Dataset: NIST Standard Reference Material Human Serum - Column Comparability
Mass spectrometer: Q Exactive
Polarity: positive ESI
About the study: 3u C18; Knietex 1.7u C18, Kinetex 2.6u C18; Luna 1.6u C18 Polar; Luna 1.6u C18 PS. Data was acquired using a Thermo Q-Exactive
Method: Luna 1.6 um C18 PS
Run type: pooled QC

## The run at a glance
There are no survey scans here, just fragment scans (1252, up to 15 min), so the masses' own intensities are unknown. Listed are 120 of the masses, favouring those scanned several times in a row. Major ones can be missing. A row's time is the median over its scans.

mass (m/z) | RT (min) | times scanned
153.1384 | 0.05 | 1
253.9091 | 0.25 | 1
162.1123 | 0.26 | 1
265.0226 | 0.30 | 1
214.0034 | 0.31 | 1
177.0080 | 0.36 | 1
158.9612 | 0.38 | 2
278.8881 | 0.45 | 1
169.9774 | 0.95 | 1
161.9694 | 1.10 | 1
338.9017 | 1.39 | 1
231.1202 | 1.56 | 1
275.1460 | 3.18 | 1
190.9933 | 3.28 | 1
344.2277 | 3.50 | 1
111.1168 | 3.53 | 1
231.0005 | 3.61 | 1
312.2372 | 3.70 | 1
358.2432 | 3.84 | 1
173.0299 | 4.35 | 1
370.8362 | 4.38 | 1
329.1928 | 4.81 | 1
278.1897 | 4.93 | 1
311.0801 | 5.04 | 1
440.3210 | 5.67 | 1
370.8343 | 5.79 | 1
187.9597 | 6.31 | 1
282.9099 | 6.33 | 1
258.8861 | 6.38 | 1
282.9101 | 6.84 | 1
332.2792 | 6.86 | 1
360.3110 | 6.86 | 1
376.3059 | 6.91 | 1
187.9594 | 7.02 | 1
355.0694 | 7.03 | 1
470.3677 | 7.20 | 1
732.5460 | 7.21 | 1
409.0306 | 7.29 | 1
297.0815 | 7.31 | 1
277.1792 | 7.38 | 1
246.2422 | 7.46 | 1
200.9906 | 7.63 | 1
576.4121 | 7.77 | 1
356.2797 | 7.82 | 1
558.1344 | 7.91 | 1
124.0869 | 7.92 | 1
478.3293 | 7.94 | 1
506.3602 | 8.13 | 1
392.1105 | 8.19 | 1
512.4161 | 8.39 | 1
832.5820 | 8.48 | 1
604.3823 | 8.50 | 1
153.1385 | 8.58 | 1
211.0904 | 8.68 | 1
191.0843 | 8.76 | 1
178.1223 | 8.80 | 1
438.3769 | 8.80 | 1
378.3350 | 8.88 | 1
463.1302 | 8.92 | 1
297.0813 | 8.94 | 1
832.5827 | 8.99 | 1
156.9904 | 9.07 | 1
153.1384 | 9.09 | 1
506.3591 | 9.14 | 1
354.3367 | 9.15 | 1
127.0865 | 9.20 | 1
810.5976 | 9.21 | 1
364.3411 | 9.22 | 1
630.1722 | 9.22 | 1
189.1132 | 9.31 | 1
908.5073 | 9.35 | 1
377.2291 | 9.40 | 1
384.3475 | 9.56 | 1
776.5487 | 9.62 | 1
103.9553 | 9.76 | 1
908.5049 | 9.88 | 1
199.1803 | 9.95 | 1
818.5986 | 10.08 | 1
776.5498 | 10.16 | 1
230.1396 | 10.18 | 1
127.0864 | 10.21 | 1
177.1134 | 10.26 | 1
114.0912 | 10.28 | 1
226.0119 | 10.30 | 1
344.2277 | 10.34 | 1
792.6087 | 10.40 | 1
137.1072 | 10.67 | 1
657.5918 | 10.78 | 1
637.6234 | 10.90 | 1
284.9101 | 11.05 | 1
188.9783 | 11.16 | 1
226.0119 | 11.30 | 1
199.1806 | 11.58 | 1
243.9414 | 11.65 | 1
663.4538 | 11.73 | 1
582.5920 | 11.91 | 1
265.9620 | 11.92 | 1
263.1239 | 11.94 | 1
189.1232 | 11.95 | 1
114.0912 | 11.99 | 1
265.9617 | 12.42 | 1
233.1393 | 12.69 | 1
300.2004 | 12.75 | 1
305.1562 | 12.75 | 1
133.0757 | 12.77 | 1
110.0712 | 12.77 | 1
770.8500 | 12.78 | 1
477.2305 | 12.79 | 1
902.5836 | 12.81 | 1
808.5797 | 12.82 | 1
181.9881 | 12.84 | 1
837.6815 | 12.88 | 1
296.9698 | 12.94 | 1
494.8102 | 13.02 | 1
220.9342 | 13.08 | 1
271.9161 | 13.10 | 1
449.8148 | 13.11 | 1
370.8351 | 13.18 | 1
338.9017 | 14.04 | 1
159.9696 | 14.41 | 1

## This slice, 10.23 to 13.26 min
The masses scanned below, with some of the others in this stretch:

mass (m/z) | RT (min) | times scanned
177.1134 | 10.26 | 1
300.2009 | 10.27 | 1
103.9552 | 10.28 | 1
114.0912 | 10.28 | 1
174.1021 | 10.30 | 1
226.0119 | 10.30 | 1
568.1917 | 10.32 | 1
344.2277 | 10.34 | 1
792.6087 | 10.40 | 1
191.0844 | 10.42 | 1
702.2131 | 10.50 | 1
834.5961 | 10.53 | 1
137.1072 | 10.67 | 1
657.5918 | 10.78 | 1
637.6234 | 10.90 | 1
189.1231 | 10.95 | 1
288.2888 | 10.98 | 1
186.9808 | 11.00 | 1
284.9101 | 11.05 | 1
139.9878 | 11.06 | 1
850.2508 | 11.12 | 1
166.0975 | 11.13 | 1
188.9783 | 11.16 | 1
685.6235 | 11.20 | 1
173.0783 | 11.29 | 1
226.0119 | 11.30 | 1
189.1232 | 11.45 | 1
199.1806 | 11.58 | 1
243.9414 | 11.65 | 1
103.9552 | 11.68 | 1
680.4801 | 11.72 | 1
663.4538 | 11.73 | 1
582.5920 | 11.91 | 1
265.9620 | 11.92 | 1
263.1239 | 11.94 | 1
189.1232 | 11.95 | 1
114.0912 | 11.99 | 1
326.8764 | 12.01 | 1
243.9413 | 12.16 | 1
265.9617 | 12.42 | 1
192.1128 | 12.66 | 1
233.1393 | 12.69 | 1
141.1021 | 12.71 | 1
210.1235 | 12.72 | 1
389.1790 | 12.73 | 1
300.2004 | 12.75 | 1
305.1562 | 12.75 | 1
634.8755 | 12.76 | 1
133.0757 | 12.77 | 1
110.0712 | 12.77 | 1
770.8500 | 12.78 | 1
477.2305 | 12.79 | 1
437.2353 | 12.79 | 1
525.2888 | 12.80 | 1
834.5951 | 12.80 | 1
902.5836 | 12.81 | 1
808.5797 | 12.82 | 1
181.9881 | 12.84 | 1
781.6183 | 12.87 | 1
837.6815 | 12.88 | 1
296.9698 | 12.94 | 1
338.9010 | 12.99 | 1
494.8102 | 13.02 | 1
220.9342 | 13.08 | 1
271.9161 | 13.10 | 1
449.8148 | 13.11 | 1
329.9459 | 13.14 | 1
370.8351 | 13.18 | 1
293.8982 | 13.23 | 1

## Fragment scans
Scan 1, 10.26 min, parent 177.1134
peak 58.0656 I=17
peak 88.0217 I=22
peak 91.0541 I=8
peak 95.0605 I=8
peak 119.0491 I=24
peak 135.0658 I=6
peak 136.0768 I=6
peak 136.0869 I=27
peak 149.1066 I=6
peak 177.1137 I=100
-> Composition C9H13N4+; not identified further. This scan alone may not settle the call.
Fragment ions:
- 177.1137 precursor
- 136.0869 C7H10N3+ loss of C2H3N
- 135.0658 C6H7N4+ loss of C3H6
- 95.0605 C5H7N2+ loss of C4H6N2
- 91.0541 C7H7+ loss of C2H6N4
- 58.0656 C3H8N+

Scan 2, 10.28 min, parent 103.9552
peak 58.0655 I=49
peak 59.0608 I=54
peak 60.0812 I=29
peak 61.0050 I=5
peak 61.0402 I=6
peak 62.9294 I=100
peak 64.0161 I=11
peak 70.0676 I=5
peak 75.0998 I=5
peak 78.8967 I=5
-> Likely inorganic or metal-containing ion. This scan alone may not settle the call.

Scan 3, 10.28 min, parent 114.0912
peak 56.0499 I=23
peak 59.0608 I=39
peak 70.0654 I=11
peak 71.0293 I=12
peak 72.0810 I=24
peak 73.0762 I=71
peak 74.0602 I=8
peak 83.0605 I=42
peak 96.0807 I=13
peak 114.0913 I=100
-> C6H12NO+; most likely C6H11NO as [M+H]+. No structure assigned.

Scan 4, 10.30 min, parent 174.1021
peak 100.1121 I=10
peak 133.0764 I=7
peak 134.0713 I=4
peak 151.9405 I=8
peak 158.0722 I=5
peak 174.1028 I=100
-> Ion formula probably C10H12N3+. This scan alone may not settle the call.

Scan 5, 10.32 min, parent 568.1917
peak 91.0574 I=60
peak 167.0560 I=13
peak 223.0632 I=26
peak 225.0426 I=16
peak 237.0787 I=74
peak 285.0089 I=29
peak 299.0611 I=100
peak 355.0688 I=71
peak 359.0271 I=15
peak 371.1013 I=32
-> Likely siloxane background ion.

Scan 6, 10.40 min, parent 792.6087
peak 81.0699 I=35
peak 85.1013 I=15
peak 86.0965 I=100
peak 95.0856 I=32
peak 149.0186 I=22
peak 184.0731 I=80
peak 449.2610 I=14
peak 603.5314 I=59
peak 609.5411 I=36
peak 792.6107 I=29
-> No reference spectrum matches. No confident formula.

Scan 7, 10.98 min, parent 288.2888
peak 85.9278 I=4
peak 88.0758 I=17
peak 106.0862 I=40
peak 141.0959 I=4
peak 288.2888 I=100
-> Composition C17H38NO2+; not identified further.
Fragment ions:
- 288.2888 precursor
- 106.0862 C4H12NO2+
- 88.0758 C4H10NO+

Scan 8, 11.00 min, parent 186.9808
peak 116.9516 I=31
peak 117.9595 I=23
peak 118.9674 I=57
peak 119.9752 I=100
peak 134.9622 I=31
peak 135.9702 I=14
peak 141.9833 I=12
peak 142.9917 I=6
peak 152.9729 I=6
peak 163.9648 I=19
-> Likely inorganic or metal-containing ion.

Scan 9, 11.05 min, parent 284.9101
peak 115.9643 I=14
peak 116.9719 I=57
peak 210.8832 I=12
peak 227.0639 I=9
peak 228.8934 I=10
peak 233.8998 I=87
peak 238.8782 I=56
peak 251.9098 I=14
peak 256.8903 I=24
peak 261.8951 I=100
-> Likely inorganic or metal-containing ion.

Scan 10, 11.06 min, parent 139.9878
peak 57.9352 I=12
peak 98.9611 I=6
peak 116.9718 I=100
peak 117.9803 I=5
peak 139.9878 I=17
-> Likely inorganic or metal-containing ion.

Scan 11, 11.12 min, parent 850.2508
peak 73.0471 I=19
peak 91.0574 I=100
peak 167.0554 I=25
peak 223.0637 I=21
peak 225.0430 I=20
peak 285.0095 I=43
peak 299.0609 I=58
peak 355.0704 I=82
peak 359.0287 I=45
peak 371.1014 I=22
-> Likely siloxane background ion.

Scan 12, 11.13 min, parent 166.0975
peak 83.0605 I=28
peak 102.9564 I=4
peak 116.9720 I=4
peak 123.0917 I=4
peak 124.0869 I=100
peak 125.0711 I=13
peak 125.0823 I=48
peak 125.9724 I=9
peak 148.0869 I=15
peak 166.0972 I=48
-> C8H12N3O+; most likely C8H11N3O as [M+H]+. No structure assigned.
Fragment ions:
- 166.0972 precursor
- 148.0869 C8H10N3+ loss of H2O
- 125.0711 C6H9N2O+ loss of C2H3N
- 124.0869 C6H10N3+ loss of C2H2O
- 123.0917 C7H11N2+ loss of HNCO
- 83.0605 C4H7N2+ loss of C4H5NO
Possible structures for C8H11N3O [M+H]+ (probability):
- N-(2,5-dimethylpyrimidin-4-yl)acetamide, CC(=O)Nc1nc(C)ncc1C (in silico): 0.09
- CC(=O)Nc1cnc(C)nc1C (in silico): 0.04
- CC(=O)Nc1nc(C)cnc1C (in silico): 0.04
- none of these: 0.83

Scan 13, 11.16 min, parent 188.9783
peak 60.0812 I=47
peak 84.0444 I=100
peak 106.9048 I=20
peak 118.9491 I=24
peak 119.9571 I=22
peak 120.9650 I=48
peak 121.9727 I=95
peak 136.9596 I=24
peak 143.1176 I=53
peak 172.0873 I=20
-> Likely inorganic or metal-containing ion.

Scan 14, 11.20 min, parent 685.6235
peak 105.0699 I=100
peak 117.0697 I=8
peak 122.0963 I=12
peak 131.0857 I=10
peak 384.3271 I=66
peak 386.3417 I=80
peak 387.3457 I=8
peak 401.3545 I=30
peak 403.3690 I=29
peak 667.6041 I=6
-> C44H81N2O3+; most likely C44H80N2O3 as [M+H]+. No structure assigned. Class: Fatty Acyls.
Fragment ions:
- 403.3690 C26H47N2O+
- 401.3545 C26H45N2O+
- 386.3417 C26H44NO+
- 384.3271 C26H42NO+
- 131.0857 C10H11+
- 122.0963 C8H12N+
- 117.0697 C9H9+
- 105.0699 C8H9+

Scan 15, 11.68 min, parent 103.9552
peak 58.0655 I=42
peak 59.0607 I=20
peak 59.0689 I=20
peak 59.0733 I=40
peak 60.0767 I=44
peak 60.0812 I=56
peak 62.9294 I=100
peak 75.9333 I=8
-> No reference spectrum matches. No confident formula.

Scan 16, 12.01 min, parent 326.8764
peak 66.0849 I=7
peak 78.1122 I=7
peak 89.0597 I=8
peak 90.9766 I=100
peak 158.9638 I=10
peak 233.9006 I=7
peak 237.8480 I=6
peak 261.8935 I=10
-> Reads as salt cluster ion (C2H6O6Cl2Na4K+).

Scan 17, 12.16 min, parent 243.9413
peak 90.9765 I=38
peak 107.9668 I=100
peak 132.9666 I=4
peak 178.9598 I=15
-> Likely inorganic or metal-containing ion.

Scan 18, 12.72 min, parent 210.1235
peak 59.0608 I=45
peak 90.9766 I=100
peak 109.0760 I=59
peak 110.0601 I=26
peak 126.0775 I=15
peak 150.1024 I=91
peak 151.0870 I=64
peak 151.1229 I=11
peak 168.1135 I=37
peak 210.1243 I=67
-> Ion formula probably C10H16N3O2+.
Fragment ions:
- 210.1243 precursor
- 168.1135 C8H14N3O+ loss of C2H2O
- 151.1229 C9H15N2+ loss of CHNO2
- 151.0870 C8H11N2O+ loss of C2H5NO
- 150.1024 C8H12N3+ loss of C2H4O2
- 110.0601 C6H8NO+
- 109.0760 C6H9N2+
- 59.0608 C2H7N2+

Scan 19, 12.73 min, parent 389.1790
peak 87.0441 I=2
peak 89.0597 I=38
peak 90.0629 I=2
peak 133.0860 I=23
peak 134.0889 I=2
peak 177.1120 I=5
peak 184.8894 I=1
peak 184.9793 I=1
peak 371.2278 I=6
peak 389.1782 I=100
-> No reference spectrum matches. Formula candidates: C18H29O9+, score 0.19.

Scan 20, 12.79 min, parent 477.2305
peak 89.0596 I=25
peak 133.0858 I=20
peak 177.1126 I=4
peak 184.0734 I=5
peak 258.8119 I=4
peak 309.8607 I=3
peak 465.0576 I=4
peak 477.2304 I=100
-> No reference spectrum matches. Formula candidates: C22H37O11+, score 0.16.

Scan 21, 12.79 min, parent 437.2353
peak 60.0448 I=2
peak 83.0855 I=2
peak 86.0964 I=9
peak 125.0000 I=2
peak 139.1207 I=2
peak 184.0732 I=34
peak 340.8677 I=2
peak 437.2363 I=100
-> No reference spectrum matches. No confident formula.

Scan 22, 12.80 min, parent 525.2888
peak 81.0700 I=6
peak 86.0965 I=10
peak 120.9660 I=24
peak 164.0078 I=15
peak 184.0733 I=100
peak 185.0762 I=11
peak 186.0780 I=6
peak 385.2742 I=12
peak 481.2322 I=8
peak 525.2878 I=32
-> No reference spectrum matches. No confident formula.

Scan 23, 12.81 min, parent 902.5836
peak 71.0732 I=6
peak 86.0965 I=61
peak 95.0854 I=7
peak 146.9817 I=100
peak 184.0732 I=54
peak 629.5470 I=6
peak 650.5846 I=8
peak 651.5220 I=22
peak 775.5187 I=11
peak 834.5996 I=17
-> Ion formula probably C49H86NNaO10P+. Another ion of the same compound would help confirm this.
Fragment ions:
- 146.9817 C2H5NaO4P+
- 95.0854 C7H11+
- 86.0965 C5H12N+

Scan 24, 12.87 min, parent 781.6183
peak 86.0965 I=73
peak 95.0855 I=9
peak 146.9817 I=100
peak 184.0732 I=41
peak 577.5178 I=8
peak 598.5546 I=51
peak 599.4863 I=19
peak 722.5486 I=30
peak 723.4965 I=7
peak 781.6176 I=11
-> C43H87N2NaO6P+; most likely C43H87N2O6P as [M+Na]+. No structure assigned.
Fragment ions:
- 781.6176 precursor
- 722.5486 C40H78NNaO6P+ loss of C3H9N
- 599.4863 C32H69N2NaO4P+
- 146.9817 C2H5NaO4P+
- 95.0855 C7H11+
- 86.0965 C5H12N+

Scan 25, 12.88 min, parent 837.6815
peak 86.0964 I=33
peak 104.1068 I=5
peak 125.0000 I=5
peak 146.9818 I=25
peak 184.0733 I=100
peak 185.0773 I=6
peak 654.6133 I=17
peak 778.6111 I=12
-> Composition C47H95N2NaO6P+; not identified further. Class: Sphingolipids. This scan alone may not settle the call.
Fragment ions:
- 778.6111 C44H86NNaO6P+ loss of C3H9N
- 146.9818 C2H5NaO4P+
- 104.1068 C5H14NO+
- 86.0964 C5H12N+

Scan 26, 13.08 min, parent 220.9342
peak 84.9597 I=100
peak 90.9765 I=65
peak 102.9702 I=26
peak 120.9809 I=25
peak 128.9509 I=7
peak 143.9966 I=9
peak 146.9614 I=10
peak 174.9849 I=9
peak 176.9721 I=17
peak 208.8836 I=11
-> Likely inorganic or metal-containing ion.

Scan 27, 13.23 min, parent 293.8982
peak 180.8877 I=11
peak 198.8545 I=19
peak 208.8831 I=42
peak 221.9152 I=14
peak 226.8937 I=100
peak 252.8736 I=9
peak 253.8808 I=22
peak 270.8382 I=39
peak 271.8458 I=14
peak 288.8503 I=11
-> Likely inorganic or metal-containing ion.

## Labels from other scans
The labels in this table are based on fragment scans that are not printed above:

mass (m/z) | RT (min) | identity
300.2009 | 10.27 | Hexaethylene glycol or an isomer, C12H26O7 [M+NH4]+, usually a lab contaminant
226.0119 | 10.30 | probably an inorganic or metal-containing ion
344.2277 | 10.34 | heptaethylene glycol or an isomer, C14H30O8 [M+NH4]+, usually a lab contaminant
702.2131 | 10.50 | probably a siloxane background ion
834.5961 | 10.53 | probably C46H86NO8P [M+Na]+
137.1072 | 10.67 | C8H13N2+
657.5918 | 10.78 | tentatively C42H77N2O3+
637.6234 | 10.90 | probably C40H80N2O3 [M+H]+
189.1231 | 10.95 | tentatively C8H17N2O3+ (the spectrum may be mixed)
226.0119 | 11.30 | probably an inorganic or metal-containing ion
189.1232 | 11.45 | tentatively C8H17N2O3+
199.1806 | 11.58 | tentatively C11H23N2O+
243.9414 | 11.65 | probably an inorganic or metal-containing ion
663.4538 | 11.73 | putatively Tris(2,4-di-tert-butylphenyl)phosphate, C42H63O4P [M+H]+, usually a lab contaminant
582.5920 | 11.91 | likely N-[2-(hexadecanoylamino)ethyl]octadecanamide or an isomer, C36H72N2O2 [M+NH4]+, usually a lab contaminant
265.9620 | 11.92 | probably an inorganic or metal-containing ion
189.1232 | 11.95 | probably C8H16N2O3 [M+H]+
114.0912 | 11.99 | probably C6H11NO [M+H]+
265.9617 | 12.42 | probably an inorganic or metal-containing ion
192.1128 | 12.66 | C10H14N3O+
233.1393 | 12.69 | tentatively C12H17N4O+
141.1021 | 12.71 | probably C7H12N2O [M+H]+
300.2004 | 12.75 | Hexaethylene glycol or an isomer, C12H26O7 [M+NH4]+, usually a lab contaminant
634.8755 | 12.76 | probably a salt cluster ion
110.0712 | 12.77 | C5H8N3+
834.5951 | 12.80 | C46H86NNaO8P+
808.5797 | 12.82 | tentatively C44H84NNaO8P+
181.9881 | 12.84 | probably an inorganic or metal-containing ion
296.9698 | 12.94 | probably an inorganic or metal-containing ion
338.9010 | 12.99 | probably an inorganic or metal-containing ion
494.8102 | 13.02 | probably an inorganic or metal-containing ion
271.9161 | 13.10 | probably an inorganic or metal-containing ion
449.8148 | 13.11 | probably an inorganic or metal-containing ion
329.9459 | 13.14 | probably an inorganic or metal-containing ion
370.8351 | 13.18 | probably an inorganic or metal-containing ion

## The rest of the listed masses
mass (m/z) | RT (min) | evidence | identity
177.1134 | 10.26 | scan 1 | probably C9H13N4+
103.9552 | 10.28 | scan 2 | probably an inorganic or metal-containing ion
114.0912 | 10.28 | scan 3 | probably C6H11NO [M+H]+
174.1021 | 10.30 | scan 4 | tentatively C10H12N3+
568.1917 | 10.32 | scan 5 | probably a siloxane background ion
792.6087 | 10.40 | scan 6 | unlabelled
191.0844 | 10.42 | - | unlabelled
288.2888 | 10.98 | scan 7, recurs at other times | C17H38NO2+ (perhaps background, or a peak's tail)
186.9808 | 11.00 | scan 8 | probably an inorganic or metal-containing ion
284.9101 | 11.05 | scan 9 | probably an inorganic or metal-containing ion
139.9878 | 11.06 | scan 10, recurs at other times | probably an inorganic or metal-containing ion (perhaps background, or a peak's tail)
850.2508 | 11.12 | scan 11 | probably a siloxane background ion
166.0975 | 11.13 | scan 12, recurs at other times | probably C8H11N3O [M+H]+ (perhaps background, or a peak's tail)
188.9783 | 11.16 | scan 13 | probably an inorganic or metal-containing ion
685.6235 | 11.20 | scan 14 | probably C44H80N2O3 [M+H]+
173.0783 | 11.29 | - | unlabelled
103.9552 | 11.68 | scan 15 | unlabelled
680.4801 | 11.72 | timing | probably [M+NH4]+ of the molecule that gives 663.4538 (putatively Tris(2,4-di-tert-butylphenyl)phosphate), usually a lab contaminant
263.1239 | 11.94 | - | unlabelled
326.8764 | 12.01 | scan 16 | probably a salt cluster ion
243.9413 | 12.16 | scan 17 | probably an inorganic or metal-containing ion
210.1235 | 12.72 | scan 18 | tentatively C10H16N3O2+
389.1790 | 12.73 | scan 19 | unlabelled
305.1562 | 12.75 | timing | probably [M+Na]+ of the molecule that gives 300.2004 (Hexaethylene glycol or an isomer), usually a lab contaminant
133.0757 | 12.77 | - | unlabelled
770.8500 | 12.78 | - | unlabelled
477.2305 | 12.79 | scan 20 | unlabelled
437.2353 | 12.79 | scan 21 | unlabelled
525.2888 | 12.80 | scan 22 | unlabelled
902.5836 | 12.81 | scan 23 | tentatively C49H86NNaO10P+
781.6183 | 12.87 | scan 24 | probably C43H87N2O6P [M+Na]+
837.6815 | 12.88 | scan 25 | probably C47H95N2NaO6P+
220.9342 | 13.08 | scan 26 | probably an inorganic or metal-containing ion
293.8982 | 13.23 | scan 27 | probably an inorganic or metal-containing ion

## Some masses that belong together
- At 11.73 min, 2 masses probably come from one molecule, putatively Tris(2,4-di-tert-butylphenyl)phosphate (C42H63O4P), usually a lab contaminant: 663.4538 [M+H]+ and 680.4801 [M+NH4]+.
- At 12.75 min, 2 masses probably come from one molecule, Hexaethylene glycol or an isomer (C12H26O7), usually a lab contaminant: 300.2004 [M+NH4]+ and 305.1562 [M+Na]+.